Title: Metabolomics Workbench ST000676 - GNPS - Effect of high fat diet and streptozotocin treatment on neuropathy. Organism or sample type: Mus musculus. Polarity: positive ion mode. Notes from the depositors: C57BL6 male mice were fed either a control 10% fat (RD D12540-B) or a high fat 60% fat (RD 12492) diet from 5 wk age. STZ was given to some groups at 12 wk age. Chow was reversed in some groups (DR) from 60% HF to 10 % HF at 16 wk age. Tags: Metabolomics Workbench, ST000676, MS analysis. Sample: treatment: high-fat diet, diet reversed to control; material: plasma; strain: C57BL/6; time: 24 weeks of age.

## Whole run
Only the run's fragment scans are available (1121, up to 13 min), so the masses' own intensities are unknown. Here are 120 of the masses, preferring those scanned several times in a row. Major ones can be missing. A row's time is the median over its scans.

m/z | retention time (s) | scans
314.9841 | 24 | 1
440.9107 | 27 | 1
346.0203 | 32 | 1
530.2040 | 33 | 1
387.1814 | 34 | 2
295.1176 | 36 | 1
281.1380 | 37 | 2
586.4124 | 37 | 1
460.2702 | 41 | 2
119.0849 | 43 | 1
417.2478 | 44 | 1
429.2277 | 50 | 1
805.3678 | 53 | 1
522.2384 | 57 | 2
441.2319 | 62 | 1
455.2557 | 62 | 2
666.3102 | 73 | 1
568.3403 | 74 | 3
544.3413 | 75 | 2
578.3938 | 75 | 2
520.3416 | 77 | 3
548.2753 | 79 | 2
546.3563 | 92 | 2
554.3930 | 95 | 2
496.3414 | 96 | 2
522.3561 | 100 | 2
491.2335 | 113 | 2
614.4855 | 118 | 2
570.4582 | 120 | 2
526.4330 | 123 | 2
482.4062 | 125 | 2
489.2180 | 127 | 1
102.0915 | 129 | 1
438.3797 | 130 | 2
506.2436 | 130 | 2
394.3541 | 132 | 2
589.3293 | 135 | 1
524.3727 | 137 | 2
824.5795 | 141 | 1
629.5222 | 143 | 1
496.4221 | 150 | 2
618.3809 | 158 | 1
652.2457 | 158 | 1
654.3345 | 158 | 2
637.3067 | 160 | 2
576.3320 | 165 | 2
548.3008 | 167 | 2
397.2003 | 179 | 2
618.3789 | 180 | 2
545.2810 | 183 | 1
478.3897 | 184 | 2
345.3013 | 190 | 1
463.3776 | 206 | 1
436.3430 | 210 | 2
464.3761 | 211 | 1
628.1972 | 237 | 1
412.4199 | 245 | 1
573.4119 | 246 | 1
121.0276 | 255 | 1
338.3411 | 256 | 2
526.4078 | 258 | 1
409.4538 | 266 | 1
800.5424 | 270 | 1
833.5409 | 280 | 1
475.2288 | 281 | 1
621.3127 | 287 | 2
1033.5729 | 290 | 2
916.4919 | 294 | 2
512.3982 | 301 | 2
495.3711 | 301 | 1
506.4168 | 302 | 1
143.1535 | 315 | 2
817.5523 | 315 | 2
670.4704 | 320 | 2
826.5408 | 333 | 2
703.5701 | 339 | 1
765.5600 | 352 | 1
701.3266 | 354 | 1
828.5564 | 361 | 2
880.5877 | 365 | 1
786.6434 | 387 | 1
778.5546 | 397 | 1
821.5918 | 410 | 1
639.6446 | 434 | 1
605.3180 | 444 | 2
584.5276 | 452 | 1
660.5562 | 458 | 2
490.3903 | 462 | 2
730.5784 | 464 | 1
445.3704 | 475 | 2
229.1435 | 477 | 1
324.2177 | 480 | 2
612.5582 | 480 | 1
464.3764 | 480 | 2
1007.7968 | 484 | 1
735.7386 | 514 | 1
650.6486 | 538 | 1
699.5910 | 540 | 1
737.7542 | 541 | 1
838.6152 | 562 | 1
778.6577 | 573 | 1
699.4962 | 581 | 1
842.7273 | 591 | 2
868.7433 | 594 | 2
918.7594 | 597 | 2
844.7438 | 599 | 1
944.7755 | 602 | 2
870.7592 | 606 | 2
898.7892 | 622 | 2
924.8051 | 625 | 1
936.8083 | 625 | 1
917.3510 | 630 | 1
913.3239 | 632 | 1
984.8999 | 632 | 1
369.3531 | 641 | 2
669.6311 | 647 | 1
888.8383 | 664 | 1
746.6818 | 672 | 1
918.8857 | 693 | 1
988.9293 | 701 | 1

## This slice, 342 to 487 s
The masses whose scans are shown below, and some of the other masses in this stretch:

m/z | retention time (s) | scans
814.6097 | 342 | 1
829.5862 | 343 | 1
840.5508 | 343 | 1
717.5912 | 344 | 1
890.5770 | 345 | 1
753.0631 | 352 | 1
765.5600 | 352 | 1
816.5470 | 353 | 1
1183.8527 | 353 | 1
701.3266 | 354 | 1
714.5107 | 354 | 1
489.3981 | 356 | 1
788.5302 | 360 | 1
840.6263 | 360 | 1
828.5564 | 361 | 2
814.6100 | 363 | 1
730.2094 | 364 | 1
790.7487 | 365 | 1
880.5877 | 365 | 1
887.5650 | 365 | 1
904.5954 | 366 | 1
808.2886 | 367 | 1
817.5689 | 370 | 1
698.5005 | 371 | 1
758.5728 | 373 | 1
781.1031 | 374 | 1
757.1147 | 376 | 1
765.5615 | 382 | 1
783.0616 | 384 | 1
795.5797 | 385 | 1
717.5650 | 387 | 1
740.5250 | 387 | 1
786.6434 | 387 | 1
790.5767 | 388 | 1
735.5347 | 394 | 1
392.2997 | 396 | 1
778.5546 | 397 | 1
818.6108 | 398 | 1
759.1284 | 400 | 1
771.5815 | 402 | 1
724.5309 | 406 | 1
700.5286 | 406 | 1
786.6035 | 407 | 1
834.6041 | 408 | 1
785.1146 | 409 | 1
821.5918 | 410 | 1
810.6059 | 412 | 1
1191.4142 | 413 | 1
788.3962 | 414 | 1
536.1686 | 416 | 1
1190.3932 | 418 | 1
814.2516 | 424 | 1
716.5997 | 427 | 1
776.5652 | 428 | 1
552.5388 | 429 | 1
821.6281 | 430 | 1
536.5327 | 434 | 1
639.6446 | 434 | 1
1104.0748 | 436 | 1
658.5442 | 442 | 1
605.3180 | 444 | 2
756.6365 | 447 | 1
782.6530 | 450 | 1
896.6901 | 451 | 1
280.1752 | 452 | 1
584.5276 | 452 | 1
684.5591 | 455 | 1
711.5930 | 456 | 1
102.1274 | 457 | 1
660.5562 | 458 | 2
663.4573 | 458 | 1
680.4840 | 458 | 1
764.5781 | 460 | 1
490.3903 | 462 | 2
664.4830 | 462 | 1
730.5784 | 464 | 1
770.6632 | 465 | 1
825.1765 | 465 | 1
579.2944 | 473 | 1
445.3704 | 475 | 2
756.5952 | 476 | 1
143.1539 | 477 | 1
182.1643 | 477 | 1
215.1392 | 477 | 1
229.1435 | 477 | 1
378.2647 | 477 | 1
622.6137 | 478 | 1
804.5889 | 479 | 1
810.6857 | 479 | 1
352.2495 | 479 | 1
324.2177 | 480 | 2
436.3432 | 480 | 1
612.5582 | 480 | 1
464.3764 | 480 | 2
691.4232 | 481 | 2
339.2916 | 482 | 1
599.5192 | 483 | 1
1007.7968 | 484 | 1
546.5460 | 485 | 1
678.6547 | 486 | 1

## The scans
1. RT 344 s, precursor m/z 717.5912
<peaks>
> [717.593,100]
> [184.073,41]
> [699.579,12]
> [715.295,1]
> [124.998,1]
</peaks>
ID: [M+H]+ of SM 35:1;O2, C40H81N2O6P.
Peak formulas, by exact mass: m/z 717.593 precursor; m/z 699.579 C40H80N2O5P+ loss of H2O; m/z 184.073 C5H15NO4P+

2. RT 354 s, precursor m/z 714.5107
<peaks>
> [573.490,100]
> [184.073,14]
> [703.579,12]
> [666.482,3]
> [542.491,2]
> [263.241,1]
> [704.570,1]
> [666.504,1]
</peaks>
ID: Ion formula probably C39H73NO8P+.
Peak formulas, by exact mass: m/z 573.490 C37H65O4+; m/z 184.073 C5H15NO4P+

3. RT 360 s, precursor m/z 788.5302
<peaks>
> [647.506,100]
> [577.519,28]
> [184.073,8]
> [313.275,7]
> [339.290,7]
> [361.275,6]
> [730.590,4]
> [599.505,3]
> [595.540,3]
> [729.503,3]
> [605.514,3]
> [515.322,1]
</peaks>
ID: Ion formula probably C45H75NO8P+. Class: Glycerophospholipids. This scan alone may not settle the call.
Peak formulas, by exact mass: m/z 647.506 C43H67O4+; m/z 577.519 C37H69O4+; m/z 361.275 C23H37O3+; m/z 339.290 C21H39O3+; m/z 313.275 C19H37O3+; m/z 184.073 C5H15NO4P+

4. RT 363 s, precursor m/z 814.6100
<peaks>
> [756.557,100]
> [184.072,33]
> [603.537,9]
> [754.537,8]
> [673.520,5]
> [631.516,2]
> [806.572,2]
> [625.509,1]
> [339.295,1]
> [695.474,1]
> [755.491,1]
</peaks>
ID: Ion formula probably C47H86NNaO6P+. This ion alone may not settle the call.

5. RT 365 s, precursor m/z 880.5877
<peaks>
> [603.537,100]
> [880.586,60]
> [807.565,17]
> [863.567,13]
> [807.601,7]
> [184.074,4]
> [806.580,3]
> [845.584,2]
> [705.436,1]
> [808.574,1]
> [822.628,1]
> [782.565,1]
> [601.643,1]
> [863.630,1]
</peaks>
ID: The ion is C45H87NO13P+.
Peak formulas, by exact mass: m/z 880.586 precursor; m/z 863.567 C45H84O13P+ loss of NH3

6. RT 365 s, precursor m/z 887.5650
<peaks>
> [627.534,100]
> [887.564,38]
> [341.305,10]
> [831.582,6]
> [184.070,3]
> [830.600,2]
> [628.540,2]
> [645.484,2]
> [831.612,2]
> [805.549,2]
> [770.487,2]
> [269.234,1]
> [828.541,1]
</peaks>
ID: A weak lead: PI 38:4, C47H83O13P, [M+H]+.
Peak formulas, by exact mass: m/z 887.564 precursor; m/z 627.534 C41H71O4+; m/z 341.305 C21H41O3+

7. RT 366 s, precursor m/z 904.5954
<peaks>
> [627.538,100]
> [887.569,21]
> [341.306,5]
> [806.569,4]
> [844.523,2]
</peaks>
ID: Appears at about the same time as scan 6, and together they fit one molecule, C47H83O13P, as [M+H]+ there and [M+NH4]+ here. So this ion is probably C47H87NO13P+.
Peak formulas, by exact mass: m/z 887.569 C47H84O13P+ loss of NH3; m/z 341.306 C21H41O3+

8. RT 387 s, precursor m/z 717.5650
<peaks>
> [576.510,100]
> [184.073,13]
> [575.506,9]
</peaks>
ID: A weak lead: PC O-32:2, C40H78NO7P, [M+H]+. The selected precursor is its M+1 isotope peak.

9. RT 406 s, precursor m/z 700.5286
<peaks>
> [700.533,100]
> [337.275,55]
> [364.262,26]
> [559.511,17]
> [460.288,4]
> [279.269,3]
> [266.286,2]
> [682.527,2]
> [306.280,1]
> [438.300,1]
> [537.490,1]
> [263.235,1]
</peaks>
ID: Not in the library, but it fragments like PE O-34:4 offset by +2.0157 = +H2. Formula C39H74NO7P, [M+H]+. Suggests two more hydrogens (a reduced form). Treat the relationship as a lead only.
Peak formulas, by exact mass: m/z 700.533 precursor; m/z 559.511 C37H67O3+; m/z 438.300 C21H45NO6P+; m/z 337.275 C21H37O3+; m/z 279.269 C19H35O+; m/z 266.286 C18H36N+; m/z 263.235 C18H31O+

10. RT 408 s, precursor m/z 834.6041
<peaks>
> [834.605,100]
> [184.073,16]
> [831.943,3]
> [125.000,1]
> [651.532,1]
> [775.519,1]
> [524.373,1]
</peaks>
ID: [M+H]+ of PC 40:6, C48H84NO8P.
Peak formulas, by exact mass: m/z 834.605 precursor; m/z 184.073 C5H15NO4P+; m/z 125.000 C2H6O4P+

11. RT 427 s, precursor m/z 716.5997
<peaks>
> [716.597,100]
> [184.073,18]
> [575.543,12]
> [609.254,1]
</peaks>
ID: Ion formula probably C41H83NO6P+.
Peak formulas, by exact mass: m/z 716.597 precursor; m/z 184.073 C5H15NO4P+

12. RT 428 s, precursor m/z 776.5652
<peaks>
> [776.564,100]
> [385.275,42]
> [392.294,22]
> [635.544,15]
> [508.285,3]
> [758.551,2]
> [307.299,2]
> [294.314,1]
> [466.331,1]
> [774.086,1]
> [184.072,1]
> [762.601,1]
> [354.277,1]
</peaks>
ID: PE O-40:7, C45H78NO7P, [M+H]+ (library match). Only the total of carbons and double bonds is known.
Peak formulas, by exact mass: m/z 776.564 precursor; m/z 307.299 C21H39O+; m/z 294.314 C20H40N+; m/z 184.072 C5H15NO4P+

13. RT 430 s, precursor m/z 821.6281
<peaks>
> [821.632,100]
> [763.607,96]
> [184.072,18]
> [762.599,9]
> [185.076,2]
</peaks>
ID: Ion formula probably C48H87NO7P+. The selected precursor is its M+1 isotope peak.

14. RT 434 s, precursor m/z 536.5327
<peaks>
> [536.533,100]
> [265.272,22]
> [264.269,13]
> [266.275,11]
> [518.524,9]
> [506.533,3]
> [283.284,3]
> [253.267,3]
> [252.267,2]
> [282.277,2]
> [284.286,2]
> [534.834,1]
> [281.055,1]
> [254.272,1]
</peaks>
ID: Ion formula probably C35H68NO2+. The selected precursor is its M+2 isotope peak.

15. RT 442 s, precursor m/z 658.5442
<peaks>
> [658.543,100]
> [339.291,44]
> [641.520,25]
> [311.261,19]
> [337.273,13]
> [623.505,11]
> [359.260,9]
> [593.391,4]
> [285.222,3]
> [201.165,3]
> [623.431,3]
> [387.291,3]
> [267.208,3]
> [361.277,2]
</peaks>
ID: The ion is C41H72NO5+.
Peak formulas, by exact mass: m/z 658.543 precursor; m/z 623.505 C41H67O4+ loss of H2O + NH3; m/z 387.291 C25H39O3+; m/z 359.260 C26H33N+•; m/z 337.273 C21H37O3+; m/z 311.261 C22H33N+•; m/z 285.222 C20H29O+; m/z 201.165 C15H21+

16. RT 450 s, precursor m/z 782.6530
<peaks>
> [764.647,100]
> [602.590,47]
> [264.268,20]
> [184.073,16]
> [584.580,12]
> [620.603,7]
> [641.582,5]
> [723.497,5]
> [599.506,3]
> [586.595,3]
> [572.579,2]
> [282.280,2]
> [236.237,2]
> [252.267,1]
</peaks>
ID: The ion is C46H88NO8+.

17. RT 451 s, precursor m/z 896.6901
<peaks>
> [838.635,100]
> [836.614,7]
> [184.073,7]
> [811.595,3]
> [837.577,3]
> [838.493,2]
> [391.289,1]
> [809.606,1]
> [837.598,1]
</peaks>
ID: Ion formula probably C49H95NNaO11+. This ion alone may not settle the call.

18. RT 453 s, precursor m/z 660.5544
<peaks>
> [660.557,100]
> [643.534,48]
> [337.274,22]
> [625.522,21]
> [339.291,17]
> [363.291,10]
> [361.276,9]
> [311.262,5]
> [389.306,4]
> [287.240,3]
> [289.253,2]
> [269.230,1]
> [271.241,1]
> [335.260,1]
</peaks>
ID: Ion formula probably C41H72NO5+. The selected precursor is its M+2 isotope peak.

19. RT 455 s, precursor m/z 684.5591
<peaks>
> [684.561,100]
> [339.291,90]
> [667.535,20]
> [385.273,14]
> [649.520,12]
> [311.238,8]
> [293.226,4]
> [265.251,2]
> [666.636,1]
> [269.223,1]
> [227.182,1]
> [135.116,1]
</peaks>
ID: The ion is C43H74NO5+.
Peak formulas, by exact mass: m/z 684.561 precursor; m/z 649.520 C43H69O4+ loss of H2O + NH3; m/z 385.273 C25H37O3+; m/z 339.291 C24H37N+•; m/z 311.238 C22H31O+; m/z 293.226 C22H29+

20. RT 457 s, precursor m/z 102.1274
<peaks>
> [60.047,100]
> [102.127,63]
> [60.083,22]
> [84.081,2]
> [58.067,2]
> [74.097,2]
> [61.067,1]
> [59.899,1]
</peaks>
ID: Ion formula probably C6H16N+. Much of the strong signal is not assigned to this ion.

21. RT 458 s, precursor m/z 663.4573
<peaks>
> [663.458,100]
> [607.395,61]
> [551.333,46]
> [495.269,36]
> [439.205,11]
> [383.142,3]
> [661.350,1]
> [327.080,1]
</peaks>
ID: The ion is C42H64O4P+. This scan alone may not settle the call.

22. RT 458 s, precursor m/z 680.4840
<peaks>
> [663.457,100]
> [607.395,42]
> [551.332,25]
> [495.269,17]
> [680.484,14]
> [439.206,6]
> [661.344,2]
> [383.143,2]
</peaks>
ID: The ion is C42H67NO4P+. This ion alone may not settle the call.
Peak formulas, by exact mass: m/z 680.484 precursor; m/z 663.457 C42H64O4P+ loss of NH3; m/z 495.269 C30H40O4P+

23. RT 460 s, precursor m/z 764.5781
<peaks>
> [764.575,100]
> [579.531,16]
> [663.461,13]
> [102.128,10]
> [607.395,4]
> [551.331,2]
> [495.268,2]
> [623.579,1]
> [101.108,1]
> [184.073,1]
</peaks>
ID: By mass alone: 102.128 C6H16N+, 101.108 C5H13N2+.

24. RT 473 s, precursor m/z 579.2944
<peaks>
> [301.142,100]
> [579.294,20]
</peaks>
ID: The ion is C32H44NaO8+. This scan alone may not settle the call.

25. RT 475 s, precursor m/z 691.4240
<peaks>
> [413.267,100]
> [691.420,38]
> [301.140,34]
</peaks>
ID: Ion formula probably C40H60NaO8+. This scan alone may not settle the call.
Peak formulas, by exact mass: m/z 691.420 precursor; m/z 301.140 C16H22NaO4+

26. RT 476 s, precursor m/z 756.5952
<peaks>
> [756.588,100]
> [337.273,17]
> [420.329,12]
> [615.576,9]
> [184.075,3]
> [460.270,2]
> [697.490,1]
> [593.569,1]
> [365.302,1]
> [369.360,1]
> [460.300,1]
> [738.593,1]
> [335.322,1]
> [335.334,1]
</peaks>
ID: The ion is C43H83NO7P+.

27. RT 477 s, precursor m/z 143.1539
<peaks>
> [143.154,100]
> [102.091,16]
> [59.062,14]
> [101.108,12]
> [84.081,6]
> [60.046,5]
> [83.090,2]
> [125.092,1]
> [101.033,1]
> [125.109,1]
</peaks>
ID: Likely formula C8H18N2 ([M+H]+, ion C8H19N2+).

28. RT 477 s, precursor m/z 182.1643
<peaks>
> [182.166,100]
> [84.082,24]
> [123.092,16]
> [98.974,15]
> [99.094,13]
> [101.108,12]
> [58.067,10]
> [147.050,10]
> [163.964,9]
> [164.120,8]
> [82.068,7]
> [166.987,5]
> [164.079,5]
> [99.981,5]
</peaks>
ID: By mass alone: 123.092 C7H11N2+, 101.108 C5H13N2+, 84.082 C5H10N+. Possible markers: 84.082 (lysine or pipecolate immonium).

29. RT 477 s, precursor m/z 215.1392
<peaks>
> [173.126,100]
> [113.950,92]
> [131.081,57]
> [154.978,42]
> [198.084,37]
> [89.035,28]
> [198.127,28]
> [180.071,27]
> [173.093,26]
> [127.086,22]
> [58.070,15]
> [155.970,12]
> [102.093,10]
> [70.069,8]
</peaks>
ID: Neutral losses: C2H2O to 173.126. By mass alone: 131.081 C5H11N2O2+.

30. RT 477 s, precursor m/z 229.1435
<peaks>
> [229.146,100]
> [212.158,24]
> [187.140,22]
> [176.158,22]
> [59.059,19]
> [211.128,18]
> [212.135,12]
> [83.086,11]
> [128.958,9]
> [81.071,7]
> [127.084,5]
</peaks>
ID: By mass alone: 83.086 C6H11+, 59.059 C2H7N2+.

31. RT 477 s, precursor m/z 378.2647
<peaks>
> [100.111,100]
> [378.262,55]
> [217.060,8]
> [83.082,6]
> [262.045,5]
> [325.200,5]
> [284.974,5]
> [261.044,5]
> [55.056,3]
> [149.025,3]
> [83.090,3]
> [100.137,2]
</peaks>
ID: Likely formula C22H35NO4 ([M+H]+, ion C22H36NO4+). This scan alone may not settle the call.
Peak formulas, by exact mass: m/z 378.262 precursor; m/z 100.111 C6H14N+
Structure candidates for C22H35NO4 [M+H]+, most likely first: 0.13 CCCCCCCCOC(=O)c1ccccc1C(=O)OCCN(CC)CC; 0.87 none of these

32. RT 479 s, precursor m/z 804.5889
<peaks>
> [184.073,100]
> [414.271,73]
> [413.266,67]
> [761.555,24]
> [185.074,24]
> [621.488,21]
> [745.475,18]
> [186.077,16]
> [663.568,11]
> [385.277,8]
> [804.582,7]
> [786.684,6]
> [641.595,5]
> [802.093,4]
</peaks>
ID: The ion is C45H84NNaO7P+. This ion alone may not settle the call.
Peak formulas, by exact mass: m/z 804.582 precursor; m/z 414.271 C20H42NNaO4P+

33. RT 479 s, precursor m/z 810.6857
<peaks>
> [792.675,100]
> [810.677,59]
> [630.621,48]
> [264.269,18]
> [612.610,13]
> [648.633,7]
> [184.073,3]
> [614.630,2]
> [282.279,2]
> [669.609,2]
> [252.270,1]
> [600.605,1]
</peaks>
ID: A weak lead: HexCer 42:2;O2, C48H91NO8, [M+H]+.
Peak formulas, by exact mass: m/z 810.677 precursor; m/z 792.675 C48H90NO7+ loss of H2O; m/z 630.621 C42H80NO2+; m/z 612.610 C42H78NO+; m/z 264.269 C18H34N+

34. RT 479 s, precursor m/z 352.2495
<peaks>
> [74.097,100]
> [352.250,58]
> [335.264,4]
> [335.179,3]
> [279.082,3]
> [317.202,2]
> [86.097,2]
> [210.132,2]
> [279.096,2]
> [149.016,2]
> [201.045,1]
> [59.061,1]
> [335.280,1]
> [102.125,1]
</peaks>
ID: The ion is C20H34NO4+. This scan alone may not settle the call.
Peak formulas, by exact mass: m/z 352.250 precursor; m/z 74.097 C4H12N+

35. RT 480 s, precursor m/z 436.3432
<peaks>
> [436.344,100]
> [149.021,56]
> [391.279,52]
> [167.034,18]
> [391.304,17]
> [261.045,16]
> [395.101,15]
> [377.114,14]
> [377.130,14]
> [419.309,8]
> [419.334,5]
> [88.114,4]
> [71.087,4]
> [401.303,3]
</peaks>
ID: The ion is C26H46NO4+. This scan alone may not settle the call. Much of the strong signal is not assigned to this ion.

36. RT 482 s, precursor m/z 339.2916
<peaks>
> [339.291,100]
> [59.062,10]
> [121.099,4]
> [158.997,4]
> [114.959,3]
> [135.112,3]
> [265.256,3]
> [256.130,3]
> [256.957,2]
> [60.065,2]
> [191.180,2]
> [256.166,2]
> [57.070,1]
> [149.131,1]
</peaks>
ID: Ion formula probably C21H39O3+. Possibly formed in the source.

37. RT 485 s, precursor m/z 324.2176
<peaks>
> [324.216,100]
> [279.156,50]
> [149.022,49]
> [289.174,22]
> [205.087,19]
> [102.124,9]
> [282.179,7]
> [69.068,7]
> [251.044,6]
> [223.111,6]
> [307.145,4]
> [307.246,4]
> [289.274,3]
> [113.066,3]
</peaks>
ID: Ion formula probably C18H30NO4+. This scan alone may not settle the call.

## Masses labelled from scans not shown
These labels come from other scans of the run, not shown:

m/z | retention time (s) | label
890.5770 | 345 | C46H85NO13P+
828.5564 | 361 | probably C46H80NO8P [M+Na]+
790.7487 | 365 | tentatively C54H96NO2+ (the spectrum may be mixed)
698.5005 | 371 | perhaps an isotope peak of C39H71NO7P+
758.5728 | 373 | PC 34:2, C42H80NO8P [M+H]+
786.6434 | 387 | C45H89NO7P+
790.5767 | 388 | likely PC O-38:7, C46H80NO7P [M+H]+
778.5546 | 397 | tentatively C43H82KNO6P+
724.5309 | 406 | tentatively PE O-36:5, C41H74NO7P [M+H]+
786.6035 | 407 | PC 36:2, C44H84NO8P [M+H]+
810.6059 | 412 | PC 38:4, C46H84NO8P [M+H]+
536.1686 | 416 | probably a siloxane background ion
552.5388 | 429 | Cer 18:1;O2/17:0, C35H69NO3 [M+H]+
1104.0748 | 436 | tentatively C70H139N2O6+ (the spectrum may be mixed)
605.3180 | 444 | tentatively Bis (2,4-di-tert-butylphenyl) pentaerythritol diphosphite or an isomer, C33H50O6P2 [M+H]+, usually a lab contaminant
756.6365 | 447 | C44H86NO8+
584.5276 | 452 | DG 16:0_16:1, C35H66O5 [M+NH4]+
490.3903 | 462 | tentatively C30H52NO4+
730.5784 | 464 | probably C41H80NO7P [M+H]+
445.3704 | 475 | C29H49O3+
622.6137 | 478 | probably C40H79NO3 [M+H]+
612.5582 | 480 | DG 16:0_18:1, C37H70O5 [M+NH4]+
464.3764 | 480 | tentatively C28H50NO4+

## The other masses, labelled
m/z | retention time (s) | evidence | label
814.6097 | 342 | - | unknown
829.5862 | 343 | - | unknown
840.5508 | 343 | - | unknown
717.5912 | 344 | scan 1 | SM 35:1;O2, C40H81N2O6P [M+H]+
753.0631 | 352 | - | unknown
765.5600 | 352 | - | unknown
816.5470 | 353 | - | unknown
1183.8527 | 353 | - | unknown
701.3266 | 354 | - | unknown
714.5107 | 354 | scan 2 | tentatively C39H73NO8P+
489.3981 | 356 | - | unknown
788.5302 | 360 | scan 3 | tentatively C45H75NO8P+
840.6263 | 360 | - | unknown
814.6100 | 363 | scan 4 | tentatively C47H86NNaO6P+
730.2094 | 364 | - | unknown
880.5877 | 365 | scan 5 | C45H87NO13P+
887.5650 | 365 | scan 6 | tentatively PI 38:4, C47H83O13P [M+H]+
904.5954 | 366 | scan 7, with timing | probably [M+NH4]+ of the molecule that gives 887.5650 (tentatively PI 38:4)
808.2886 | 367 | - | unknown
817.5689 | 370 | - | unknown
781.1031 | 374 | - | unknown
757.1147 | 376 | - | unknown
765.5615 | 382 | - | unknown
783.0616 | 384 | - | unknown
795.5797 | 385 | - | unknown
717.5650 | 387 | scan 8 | perhaps an isotope peak of C40H79NO7P+
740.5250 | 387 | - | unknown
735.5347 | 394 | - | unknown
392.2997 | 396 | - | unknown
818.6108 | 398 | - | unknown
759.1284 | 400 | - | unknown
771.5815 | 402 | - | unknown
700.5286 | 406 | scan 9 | probably C39H74NO7P [M+H]+
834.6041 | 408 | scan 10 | PC 40:6, C48H84NO8P [M+H]+
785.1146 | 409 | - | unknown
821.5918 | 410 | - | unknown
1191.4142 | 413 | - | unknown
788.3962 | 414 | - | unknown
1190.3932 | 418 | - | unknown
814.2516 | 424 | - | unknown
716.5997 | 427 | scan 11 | tentatively C41H83NO6P+
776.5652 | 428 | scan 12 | putatively PE O-40:7, C45H78NO7P [M+H]+
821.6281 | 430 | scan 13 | perhaps an isotope peak of C48H87NO7P+
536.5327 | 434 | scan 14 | perhaps an isotope peak of C35H68NO2+
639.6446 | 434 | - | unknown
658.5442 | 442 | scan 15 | C41H72NO5+
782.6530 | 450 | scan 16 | probably C46H88NO8+
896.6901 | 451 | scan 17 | tentatively C49H95NNaO11+
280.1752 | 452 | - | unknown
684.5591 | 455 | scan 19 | C43H74NO5+
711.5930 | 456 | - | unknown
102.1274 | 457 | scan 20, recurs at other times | tentatively C6H16N+ (the spectrum may be mixed) (perhaps background, or a peak's tail)
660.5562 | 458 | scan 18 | perhaps an isotope peak of C41H72NO5+
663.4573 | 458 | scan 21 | probably C42H64O4P+
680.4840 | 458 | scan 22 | probably C42H67NO4P+
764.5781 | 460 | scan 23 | unknown
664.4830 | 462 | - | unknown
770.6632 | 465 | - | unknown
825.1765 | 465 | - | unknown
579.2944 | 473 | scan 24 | probably C32H44NaO8+
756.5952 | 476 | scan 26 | probably C43H83NO7P+
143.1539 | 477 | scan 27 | probably C8H18N2 [M+H]+
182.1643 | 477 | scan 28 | unknown
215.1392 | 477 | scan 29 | unknown
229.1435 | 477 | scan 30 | unknown
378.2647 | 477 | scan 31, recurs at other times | probably C22H35NO4 [M+H]+ (perhaps background, or a peak's tail)
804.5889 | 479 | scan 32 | probably C45H84NNaO7P+
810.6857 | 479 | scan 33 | tentatively HexCer 42:2;O2, C48H91NO8 [M+H]+
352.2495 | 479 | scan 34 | probably C20H34NO4+
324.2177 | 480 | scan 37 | tentatively C18H30NO4+
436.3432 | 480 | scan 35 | probably C26H46NO4+ (the spectrum may be mixed)
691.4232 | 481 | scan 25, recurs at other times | tentatively C40H60NaO8+ (perhaps background, or a peak's tail)
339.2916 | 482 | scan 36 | tentatively C21H39O3+
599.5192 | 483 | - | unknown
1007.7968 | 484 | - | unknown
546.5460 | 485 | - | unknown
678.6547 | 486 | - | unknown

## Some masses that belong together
- At 365 s, 2 masses probably come from one molecule, tentatively PI 38:4 (C47H83O13P): 887.5650 [M+H]+ and 904.5954 [M+NH4]+.